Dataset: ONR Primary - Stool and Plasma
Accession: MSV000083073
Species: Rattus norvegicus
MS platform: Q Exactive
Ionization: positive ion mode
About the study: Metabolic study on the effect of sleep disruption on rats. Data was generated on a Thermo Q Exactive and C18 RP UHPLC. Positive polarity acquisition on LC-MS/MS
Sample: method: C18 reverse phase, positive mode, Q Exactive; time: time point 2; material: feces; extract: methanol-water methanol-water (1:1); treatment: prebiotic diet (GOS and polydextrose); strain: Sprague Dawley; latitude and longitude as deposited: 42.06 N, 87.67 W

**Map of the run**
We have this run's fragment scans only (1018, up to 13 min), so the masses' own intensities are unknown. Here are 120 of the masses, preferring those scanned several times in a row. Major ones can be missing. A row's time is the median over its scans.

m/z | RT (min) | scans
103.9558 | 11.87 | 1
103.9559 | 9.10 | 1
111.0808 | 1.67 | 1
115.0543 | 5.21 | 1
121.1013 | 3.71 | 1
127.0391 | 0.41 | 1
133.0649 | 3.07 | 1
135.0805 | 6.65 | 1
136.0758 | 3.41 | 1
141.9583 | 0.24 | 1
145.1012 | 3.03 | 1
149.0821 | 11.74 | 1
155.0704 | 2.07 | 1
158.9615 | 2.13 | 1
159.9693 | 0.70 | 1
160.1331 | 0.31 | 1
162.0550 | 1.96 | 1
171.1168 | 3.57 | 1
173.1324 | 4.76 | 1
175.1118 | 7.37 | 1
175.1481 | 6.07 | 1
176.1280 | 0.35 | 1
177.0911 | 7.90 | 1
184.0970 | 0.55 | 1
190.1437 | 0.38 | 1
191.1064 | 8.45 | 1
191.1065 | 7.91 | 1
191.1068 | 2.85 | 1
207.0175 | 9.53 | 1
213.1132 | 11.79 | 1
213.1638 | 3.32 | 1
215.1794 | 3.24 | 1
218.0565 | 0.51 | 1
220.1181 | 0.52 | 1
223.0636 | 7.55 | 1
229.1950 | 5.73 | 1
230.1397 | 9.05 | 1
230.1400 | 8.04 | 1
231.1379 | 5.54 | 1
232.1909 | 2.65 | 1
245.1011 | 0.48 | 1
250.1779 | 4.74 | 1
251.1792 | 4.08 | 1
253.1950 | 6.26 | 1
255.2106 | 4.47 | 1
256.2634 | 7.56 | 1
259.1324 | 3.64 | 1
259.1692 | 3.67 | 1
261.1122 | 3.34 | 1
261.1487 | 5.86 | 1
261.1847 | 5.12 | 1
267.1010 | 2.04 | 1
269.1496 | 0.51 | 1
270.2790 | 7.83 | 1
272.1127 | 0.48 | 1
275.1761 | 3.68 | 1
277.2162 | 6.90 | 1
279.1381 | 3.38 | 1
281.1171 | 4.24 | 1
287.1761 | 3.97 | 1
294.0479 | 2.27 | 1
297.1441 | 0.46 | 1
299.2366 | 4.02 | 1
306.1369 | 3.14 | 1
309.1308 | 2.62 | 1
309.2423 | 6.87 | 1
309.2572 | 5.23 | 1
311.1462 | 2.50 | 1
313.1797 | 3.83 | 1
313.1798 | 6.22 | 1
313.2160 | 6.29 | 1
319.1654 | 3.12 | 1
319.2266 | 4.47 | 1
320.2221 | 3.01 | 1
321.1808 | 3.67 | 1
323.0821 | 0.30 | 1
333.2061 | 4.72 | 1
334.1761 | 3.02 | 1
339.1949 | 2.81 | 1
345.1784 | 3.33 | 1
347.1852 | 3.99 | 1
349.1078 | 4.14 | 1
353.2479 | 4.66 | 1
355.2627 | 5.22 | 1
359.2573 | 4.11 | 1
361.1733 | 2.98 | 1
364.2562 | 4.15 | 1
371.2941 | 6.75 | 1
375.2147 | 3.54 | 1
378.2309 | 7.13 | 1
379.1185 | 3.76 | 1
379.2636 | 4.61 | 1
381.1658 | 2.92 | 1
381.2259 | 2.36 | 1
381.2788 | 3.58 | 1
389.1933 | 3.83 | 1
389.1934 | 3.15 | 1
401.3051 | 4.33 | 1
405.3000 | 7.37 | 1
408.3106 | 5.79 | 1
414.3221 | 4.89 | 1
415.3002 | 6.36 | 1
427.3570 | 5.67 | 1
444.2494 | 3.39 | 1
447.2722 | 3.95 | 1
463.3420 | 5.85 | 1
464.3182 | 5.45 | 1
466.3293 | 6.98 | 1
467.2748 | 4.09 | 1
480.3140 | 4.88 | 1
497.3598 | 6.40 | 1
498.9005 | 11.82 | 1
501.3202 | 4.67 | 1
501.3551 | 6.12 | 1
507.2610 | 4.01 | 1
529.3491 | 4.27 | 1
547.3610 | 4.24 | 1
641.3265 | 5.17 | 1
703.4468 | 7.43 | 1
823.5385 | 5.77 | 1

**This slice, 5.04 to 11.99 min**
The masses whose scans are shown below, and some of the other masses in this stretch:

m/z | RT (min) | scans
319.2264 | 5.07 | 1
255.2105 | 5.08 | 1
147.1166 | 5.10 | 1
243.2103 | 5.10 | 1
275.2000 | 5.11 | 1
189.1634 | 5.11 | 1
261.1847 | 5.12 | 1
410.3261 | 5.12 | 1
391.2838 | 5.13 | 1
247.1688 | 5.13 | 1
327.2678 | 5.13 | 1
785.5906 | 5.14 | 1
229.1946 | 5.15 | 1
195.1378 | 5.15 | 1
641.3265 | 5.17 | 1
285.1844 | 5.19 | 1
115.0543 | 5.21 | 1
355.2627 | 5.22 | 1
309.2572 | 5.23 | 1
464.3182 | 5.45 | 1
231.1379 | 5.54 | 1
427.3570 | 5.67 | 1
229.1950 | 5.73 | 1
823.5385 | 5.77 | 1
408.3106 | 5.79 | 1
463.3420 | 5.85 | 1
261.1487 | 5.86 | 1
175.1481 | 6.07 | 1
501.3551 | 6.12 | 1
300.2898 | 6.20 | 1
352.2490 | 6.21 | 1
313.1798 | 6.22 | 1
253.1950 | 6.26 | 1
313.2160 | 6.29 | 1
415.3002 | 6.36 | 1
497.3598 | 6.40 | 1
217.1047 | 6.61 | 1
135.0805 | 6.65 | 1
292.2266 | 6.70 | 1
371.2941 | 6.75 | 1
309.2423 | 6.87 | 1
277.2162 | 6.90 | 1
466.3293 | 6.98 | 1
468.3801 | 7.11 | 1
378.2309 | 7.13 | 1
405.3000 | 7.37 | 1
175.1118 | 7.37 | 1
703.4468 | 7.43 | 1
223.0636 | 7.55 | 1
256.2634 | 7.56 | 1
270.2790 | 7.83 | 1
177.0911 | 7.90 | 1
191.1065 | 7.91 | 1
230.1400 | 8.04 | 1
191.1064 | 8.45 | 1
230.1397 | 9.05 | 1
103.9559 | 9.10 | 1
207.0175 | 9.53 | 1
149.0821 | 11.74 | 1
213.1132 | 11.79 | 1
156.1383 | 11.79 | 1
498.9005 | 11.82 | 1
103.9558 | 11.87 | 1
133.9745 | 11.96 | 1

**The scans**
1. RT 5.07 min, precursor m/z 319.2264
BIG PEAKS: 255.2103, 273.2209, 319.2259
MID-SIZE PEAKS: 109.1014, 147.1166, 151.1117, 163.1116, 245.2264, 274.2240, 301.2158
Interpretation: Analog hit: 7-hydroxy-1,4a-dimethyl-9-oxo-7-propan-2-yl-2,3,4,4b,5,6,10,10a-octahydrophenanthrene-1-carboxylic acid | CC(C)C1(O)C=C2C(=O)CC3C(C)(C(=O)O)CCCC3(C)C2CC1 | [M+H-H2O]+ | delta +2.0157 | +H2. 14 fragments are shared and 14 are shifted. Ion formula C20H31O3+. Suggests two more hydrogens (a reduced form). Treat the relationship as a lead only.
Assigned peaks:
  109.1014 C8H13+
  147.1166 C11H15+ (C9H16O3 lost)
  151.1117 C10H15O+ (C10H16O2 lost)
  163.1116 C11H15O+ (C9H16O2 lost)
  245.2264 C18H29+ (C2H2O3 lost)
  255.2103 C19H27+ (CH2O2 + H2O lost)
  273.2209 C19H29O+ (CH2O2 lost)
  301.2158 C20H29O2+ (H2O lost)
  319.2259 C20H31O3+ precursor

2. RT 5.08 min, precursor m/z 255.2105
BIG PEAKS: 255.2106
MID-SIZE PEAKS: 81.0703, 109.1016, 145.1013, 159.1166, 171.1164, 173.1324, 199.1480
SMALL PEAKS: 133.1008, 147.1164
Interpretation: Composition C19H27+; not identified further. Estimated probability 1.00. Likely class: Steroids and steroid derivatives.
Assigned peaks:
  81.0703 C6H9+ (C13H18 lost)
  109.1016 C8H13+ (C11H14 lost)
  133.1008 C10H13+ (C9H14 lost)
  145.1013 C11H13+ (C8H14 lost)
  147.1164 C11H15+ (C8H12 lost)
  159.1166 C12H15+ (C7H12 lost)
  171.1164 C13H15+ (C6H12 lost)
  173.1324 C13H17+ (C6H10 lost)
  199.1480 C15H19+ (C4H8 lost)
  255.2106 C19H27+ precursor

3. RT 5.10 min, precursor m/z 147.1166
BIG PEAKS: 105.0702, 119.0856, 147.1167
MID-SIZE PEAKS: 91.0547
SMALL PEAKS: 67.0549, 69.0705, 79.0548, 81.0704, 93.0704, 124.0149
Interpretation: Composition C11H15+; not identified further. Estimated probability 1.00.
Assigned peaks:
  67.0549 C5H7+ (C6H8 lost)
  69.0705 C5H9+ (C6H6 lost)
  79.0548 C6H7+ (C5H8 lost)
  81.0704 C6H9+ (C5H6 lost)
  91.0547 C7H7+ (C4H8 lost)
  93.0704 C7H9+ (C4H6 lost)
  105.0702 C8H9+ (C3H6 lost)
  119.0856 C9H11+ (C2H4 lost)
  147.1167 C11H15+ precursor

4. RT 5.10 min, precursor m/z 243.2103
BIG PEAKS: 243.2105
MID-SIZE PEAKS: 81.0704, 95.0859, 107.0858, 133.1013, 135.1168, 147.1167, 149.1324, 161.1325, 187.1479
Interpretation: Composition C18H27+; not identified further. Estimated probability 1.00.
Assigned peaks:
  81.0704 C6H9+ (C12H18 lost)
  95.0859 C7H11+ (C11H16 lost)
  107.0858 C8H11+ (C10H16 lost)
  133.1013 C10H13+ (C8H14 lost)
  135.1168 C10H15+ (C8H12 lost)
  147.1167 C11H15+ (C7H12 lost)
  149.1324 C11H17+ (C7H10 lost)
  161.1325 C12H17+ (C6H10 lost)
  187.1479 C14H19+ (C4H8 lost)
  243.2105 C18H27+ precursor

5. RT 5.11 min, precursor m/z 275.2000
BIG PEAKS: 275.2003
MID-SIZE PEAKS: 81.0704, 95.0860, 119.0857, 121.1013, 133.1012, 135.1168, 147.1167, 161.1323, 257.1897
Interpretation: Composition C18H27O2+; not identified further. Estimated probability 1.00.
Assigned peaks:
  81.0704 C6H9+ (C12H18O2 lost)
  95.0860 C7H11+ (C11H16O2 lost)
  119.0857 C9H11+ (C9H16O2 lost)
  121.1013 C9H13+ (C9H14O2 lost)
  133.1012 C10H13+ (C8H14O2 lost)
  135.1168 C10H15+ (C8H12O2 lost)
  147.1167 C11H15+ (C7H12O2 lost)
  161.1323 C12H17+ (C6H10O2 lost)
  257.1897 C18H25O+ (H2O lost)
  275.2003 C18H27O2+ precursor

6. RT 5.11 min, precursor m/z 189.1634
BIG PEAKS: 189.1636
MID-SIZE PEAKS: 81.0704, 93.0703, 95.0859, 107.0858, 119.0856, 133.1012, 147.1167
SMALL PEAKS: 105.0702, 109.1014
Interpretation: Composition C14H21+; not identified further. Estimated probability 1.00.
Assigned peaks:
  81.0704 C6H9+ (C8H12 lost)
  93.0703 C7H9+ (C7H12 lost)
  95.0859 C7H11+ (C7H10 lost)
  105.0702 C8H9+ (C6H12 lost)
  107.0858 C8H11+ (C6H10 lost)
  109.1014 C8H13+ (C6H8 lost)
  119.0856 C9H11+ (C5H10 lost)
  133.1012 C10H13+ (C4H8 lost)
  147.1167 C11H15+ (C3H6 lost)
  189.1636 C14H21+ precursor

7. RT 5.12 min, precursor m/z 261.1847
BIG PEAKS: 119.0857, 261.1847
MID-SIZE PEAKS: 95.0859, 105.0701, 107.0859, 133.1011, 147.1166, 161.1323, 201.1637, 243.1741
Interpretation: Composition C17H25O2+; not identified further. Estimated probability 1.00.
Assigned peaks:
  95.0859 C7H11+ (C10H14O2 lost)
  105.0701 C8H9+ (C9H16O2 lost)
  107.0859 C8H11+ (C9H14O2 lost)
  119.0857 C9H11+ (C8H14O2 lost)
  133.1011 C10H13+ (C7H12O2 lost)
  147.1166 C11H15+ (C6H10O2 lost)
  161.1323 C12H17+ (C5H8O2 lost)
  201.1637 C15H21+ (C2H4O2 lost)
  243.1741 C17H23O+ (H2O lost)
  261.1847 C17H25O2+ precursor

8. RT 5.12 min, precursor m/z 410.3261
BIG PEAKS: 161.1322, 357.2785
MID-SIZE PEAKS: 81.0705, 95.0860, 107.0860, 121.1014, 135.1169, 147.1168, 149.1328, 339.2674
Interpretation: Likely Deoxycholic acid, CC(CCC(=O)O)C1CCC2C3CCC4CC(O)CCC4(C)C3CC(O)C12C or a close isomer (C24H40O4, [M+NH4]+). Estimated probability 0.81. Likely class: Steroids and steroid derivatives.
Assigned peaks:
  81.0705 C6H9+
  95.0860 C7H11+
  107.0860 C8H11+
  121.1014 C9H13+
  135.1169 C10H15+
  147.1168 C11H15+
  149.1328 C11H17+
  161.1322 C12H17+
  357.2785 C24H37O2+ (2 H2O + NH3 lost)
Chance of each structure for C24H40O4 [M+NH4]+:
  Deoxycholic acid, CC(CCC(=O)O)C1CCC2C3CCC4CC(O)CCC4(C)C3CC(O)C12C 0.25
  Hyodeoxycholic acid, CC(CCC(=O)O)C1CCC2C3CC(O)C4CC(O)CCC4(C)C3CCC12C 0.08
  ChenoDeoxyCholic acid, CC(CCC(=O)O)C1CCC2C3C(O)CC4CC(O)CCC4(C)C3CCC12C 0.08
  CC(CCC(=O)O)C1CCC2C3CCC4CC(O)CCC4(C)C3C(O)CC12C 0.04
  11beta,12beta-Dihydroxy-5beta-cholan-24-oic Acid, CC(CCC(=O)O)C1CCC2C3CCC4CCCCC4(C)C3C(O)C(O)C12C 0.04
  something else 0.51

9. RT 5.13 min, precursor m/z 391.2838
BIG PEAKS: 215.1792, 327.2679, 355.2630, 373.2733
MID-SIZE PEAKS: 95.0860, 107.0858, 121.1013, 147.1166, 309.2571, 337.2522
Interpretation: [M+H]+, C24H38O4, CC(CCC(=O)O)C1CCC2C3CCC4CC(O)CCC4(C)C3CC(=O)C12C, 12-Ketolithocholic acid [level 2].
Assigned peaks:
  95.0860 C7H11+
  107.0858 C8H11+
  121.1013 C9H13+
  147.1166 C11H15+
  215.1792 C16H23+ (C8H16O4 lost)
  309.2571 C23H33+
  327.2679 C23H35O+ (CH2O2 + H2O lost)
  337.2522 C24H33O+ (3 H2O lost)
  355.2630 C24H35O2+ (2 H2O lost)
  373.2733 C24H37O3+ (H2O lost)

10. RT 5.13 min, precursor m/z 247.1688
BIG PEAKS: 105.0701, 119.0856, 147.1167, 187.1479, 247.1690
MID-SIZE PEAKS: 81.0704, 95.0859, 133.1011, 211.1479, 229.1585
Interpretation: Composition C16H23O2+; not identified further. Estimated probability 1.00.
Assigned peaks:
  81.0704 C6H9+ (C10H14O2 lost)
  95.0859 C7H11+ (C9H12O2 lost)
  105.0701 C8H9+ (C8H14O2 lost)
  119.0856 C9H11+ (C7H12O2 lost)
  133.1011 C10H13+ (C6H10O2 lost)
  147.1167 C11H15+ (C5H8O2 lost)
  187.1479 C14H19+ (C2H4O2 lost)
  211.1479 C16H19+ (2 H2O lost)
  229.1585 C16H21O+ (H2O lost)
  247.1690 C16H23O2+ precursor

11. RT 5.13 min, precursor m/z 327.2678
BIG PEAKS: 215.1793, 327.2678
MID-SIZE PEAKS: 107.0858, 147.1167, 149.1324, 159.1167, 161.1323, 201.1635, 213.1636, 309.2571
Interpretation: Composition C23H35O+; not identified further. Estimated probability 1.00. Likely class: Steroids and steroid derivatives.
Assigned peaks:
  107.0858 C8H11+
  147.1167 C11H15+ (C12H20O lost)
  149.1324 C11H17+ (C12H18O lost)
  159.1167 C12H15+ (C11H20O lost)
  161.1323 C12H17+ (C11H18O lost)
  201.1635 C15H21+ (C8H14O lost)
  213.1636 C16H21+ (C7H14O lost)
  215.1793 C16H23+ (C7H12O lost)
  309.2571 C23H33+ (H2O lost)
  327.2678 C23H35O+ precursor

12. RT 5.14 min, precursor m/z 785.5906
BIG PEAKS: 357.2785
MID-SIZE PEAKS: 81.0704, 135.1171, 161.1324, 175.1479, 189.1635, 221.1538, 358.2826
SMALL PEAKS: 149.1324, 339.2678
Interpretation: Appears at about the same time as scan 8, and the two masses fit one molecule, C24H40O4, as [M+NH4]+ there and [2M+H]+ here. The ion is then C48H81O8+.
Assigned peaks:
  81.0704 C6H9+
  135.1171 C10H15+
  149.1324 C11H17+
  161.1324 C12H17+
  175.1479 C13H19+
  189.1635 C14H21+
  221.1538 C14H21O2+
  339.2678 C24H35O+
  357.2785 C24H37O2+

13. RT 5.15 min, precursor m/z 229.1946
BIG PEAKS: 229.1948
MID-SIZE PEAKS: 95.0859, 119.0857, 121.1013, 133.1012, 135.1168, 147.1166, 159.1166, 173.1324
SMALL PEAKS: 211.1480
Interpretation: Composition C17H25+; not identified further. Estimated probability 0.99.
Assigned peaks:
  95.0859 C7H11+ (C10H14 lost)
  119.0857 C9H11+ (C8H14 lost)
  121.1013 C9H13+ (C8H12 lost)
  133.1012 C10H13+ (C7H12 lost)
  135.1168 C10H15+ (C7H10 lost)
  147.1166 C11H15+ (C6H10 lost)
  159.1166 C12H15+ (C5H10 lost)
  173.1324 C13H17+ (C4H8 lost)
  229.1948 C17H25+ precursor

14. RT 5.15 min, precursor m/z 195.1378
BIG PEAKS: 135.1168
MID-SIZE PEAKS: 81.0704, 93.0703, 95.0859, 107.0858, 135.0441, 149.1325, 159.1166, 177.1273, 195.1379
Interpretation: Composition C12H19O2+; not identified further. Estimated probability 1.00. Likely class: Lactones.
Assigned peaks:
  81.0704 C6H9+ (C6H10O2 lost)
  93.0703 C7H9+ (C5H10O2 lost)
  95.0859 C7H11+ (C5H8O2 lost)
  107.0858 C8H11+ (C4H8O2 lost)
  135.1168 C10H15+ (C2H4O2 lost)
  149.1325 C11H17+ (CH2O2 lost)
  159.1166 C12H15+ (2 H2O lost)
  177.1273 C12H17O+ (H2O lost)
  195.1379 C12H19O2+ precursor

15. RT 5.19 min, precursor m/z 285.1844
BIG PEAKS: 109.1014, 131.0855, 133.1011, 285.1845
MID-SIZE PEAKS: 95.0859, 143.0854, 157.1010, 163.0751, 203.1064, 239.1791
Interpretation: Composition C19H25O2+; not identified further. Estimated probability 1.00.
Assigned peaks:
  95.0859 C7H11+ (C12H14O2 lost)
  109.1014 C8H13+ (C11H12O2 lost)
  131.0855 C10H11+ (C9H14O2 lost)
  133.1011 C10H13+ (C9H12O2 lost)
  143.0854 C11H11+ (C8H14O2 lost)
  157.1010 C12H13+ (C7H12O2 lost)
  163.0751 C10H11O2+ (C9H14 lost)
  203.1064 C13H15O2+ (C6H10 lost)
  239.1791 C18H23+ (CH2O2 lost)
  285.1845 C19H25O2+ precursor

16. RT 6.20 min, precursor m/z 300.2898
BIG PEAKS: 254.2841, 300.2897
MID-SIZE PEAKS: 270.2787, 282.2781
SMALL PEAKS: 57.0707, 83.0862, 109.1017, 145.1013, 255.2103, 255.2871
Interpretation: C18H38NO2+; most likely C18H37NO2 as [M+H]+. No structure assigned. Estimated probability 0.85.
Assigned peaks:
  57.0707 C4H9+
  83.0862 C6H11+
  109.1017 C8H13+
  254.2841 C17H36N+ (CH2O2 lost)
  270.2787 C17H36NO+ (CH2O lost)
  300.2897 C18H38NO2+ precursor
Chance of each structure for C18H37NO2 [M+H]+:
  2-aminooctadecanoic acid, CCCCCCCCCCCCCCCCC(N)C(=O)O 0.06
  3-dehydro-sphinganine, CCCCCCCCCCCCCCCC(=O)C(N)CO 0.05
  something else 0.89

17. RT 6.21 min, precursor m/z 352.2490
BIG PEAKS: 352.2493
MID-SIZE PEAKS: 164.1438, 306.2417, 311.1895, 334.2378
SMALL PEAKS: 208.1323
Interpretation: Tentative composition C20H34NO4+. Estimated probability 0.76.
Assigned peaks:
  164.1438 C11H18N+ (C9H16O4 lost)
  334.2378 C20H32NO3+ (H2O lost)
  352.2493 C20H34NO4+ precursor

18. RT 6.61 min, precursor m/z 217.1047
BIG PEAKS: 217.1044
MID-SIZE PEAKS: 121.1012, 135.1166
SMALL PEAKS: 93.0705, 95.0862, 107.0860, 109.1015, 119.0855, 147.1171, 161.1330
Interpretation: Level 4: C14H17S+.
Assigned peaks:
  93.0705 C7H9+ (C7H8S lost)
  95.0862 C7H11+ (C7H6S lost)
  107.0860 C8H11+ (C6H6S lost)
  109.1015 C8H13+ (C6H4S lost)
  119.0855 C9H11+ (C5H6S lost)
  121.1012 C9H13+ (C5H4S lost)
  135.1166 C10H15+ (C4H2S lost)
  147.1171 C11H15+ (C3H2S lost)
  217.1044 C14H17S+ precursor

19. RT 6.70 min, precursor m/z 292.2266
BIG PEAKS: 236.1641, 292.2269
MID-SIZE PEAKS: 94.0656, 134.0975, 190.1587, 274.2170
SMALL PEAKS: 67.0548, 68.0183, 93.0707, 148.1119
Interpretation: Composition C18H30NO2+; not identified further. Estimated probability 0.99.
Assigned peaks:
  67.0548 C5H7+
  93.0707 C7H9+ (C11H21NO2 lost)
  94.0656 C6H8N+ (C12H22O2 lost)
  134.0975 C9H12N+ (C9H18O2 lost)
  148.1119 C10H14N+ (C8H16O2 lost)
  190.1587 C13H20N+ (C5H10O2 lost)
  236.1641 C14H22NO2+ (C4H8 lost)
  274.2170 C18H28NO+ (H2O lost)
  292.2269 C18H30NO2+ precursor

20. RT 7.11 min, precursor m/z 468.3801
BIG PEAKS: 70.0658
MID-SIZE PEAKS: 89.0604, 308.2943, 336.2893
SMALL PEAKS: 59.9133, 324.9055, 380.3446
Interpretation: Composition C26H50N3O4+; not identified further. Estimated probability 0.93.
Assigned peaks:
  70.0658 C4H8N+
  308.2943 C20H38NO+ (C6H12N2O3 lost)
  336.2893 C21H38NO2+ (C5H12N2O2 lost)

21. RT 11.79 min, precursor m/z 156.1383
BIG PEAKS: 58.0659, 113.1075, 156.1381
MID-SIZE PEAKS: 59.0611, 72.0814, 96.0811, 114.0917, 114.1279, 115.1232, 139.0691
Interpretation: Composition C9H18NO+; not identified further. Estimated probability 0.99.
Assigned peaks:
  58.0659 C3H8N+ (C6H10O lost)
  72.0814 C4H10N+ (C5H8O lost)
  96.0811 C6H10N+ (C3H8O lost)
  114.0917 C6H12NO+ (C3H6 lost)
  114.1279 C7H16N+ (C2H2O lost)
  156.1381 C9H18NO+ precursor
Chance of each structure for C9H17NO [M+H]+:
  Triacetonamine, CC1(C)CC(=O)CC(C)(C)N1 0.26
  something else 0.74

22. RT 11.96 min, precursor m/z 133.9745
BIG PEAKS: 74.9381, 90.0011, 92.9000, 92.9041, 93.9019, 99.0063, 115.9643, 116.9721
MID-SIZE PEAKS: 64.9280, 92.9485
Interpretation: Likely inorganic or metal-containing ion. Estimated probability 0.80.

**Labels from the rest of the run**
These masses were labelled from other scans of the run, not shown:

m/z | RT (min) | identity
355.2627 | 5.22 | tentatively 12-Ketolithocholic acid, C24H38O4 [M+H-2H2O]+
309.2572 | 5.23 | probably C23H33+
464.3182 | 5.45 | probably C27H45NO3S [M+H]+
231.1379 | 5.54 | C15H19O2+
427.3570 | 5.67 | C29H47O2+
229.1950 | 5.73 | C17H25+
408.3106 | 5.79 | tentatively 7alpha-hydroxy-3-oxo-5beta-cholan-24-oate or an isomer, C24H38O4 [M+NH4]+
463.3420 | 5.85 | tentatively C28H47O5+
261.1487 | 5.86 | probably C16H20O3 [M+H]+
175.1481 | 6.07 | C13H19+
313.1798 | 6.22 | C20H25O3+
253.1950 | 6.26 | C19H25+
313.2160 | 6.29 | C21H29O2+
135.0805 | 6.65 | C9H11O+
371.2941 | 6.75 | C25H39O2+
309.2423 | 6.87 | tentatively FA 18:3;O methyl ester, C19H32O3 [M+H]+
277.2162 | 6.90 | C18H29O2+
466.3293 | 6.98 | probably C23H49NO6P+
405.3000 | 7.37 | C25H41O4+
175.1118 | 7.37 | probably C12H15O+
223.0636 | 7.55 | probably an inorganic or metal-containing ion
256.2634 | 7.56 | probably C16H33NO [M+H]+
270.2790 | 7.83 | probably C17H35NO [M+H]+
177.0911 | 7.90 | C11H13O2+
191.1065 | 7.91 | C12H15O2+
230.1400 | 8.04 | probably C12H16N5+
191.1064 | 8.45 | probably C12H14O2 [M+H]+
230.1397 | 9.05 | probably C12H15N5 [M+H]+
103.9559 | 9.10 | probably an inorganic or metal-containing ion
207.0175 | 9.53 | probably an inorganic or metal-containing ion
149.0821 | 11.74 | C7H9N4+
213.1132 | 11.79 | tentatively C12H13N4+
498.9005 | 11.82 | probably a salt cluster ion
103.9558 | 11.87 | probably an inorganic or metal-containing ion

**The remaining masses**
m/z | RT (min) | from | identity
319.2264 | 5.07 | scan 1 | C20H31O3+
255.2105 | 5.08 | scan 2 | C19H27+
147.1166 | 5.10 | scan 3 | C11H15+
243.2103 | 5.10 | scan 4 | C18H27+
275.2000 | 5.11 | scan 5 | C18H27O2+
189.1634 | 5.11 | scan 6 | C14H21+
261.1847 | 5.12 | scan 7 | C17H25O2+
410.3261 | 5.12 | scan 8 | likely Deoxycholic acid or an isomer, C24H40O4 [M+NH4]+
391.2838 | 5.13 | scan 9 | putatively 12-Ketolithocholic acid, C24H38O4 [M+H]+
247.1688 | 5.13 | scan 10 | C16H23O2+
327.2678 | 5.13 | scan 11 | C23H35O+
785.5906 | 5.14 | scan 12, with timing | probably [2M+H]+ of the molecule that gives 410.3261 (likely Deoxycholic acid or an isomer)
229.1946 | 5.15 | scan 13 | C17H25+
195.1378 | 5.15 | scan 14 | C12H19O2+
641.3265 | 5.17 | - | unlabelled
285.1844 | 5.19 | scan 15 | C19H25O2+
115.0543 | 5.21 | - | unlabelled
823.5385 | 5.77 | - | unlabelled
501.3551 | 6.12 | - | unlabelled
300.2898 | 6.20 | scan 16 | probably C18H37NO2 [M+H]+
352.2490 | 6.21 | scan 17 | tentatively C20H34NO4+
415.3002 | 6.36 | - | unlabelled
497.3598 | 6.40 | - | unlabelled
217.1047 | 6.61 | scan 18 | C14H17S+
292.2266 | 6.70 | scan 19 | C18H30NO2+
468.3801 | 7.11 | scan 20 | C26H50N3O4+
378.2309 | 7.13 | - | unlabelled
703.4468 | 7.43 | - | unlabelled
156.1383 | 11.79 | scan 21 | C9H18NO+
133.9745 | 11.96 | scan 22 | probably an inorganic or metal-containing ion

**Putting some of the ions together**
- At 5.12 min, 2 masses probably come from one molecule, likely Deoxycholic acid or an isomer (C24H40O4): 410.3261 [M+NH4]+ and 785.5906 [2M+H]+.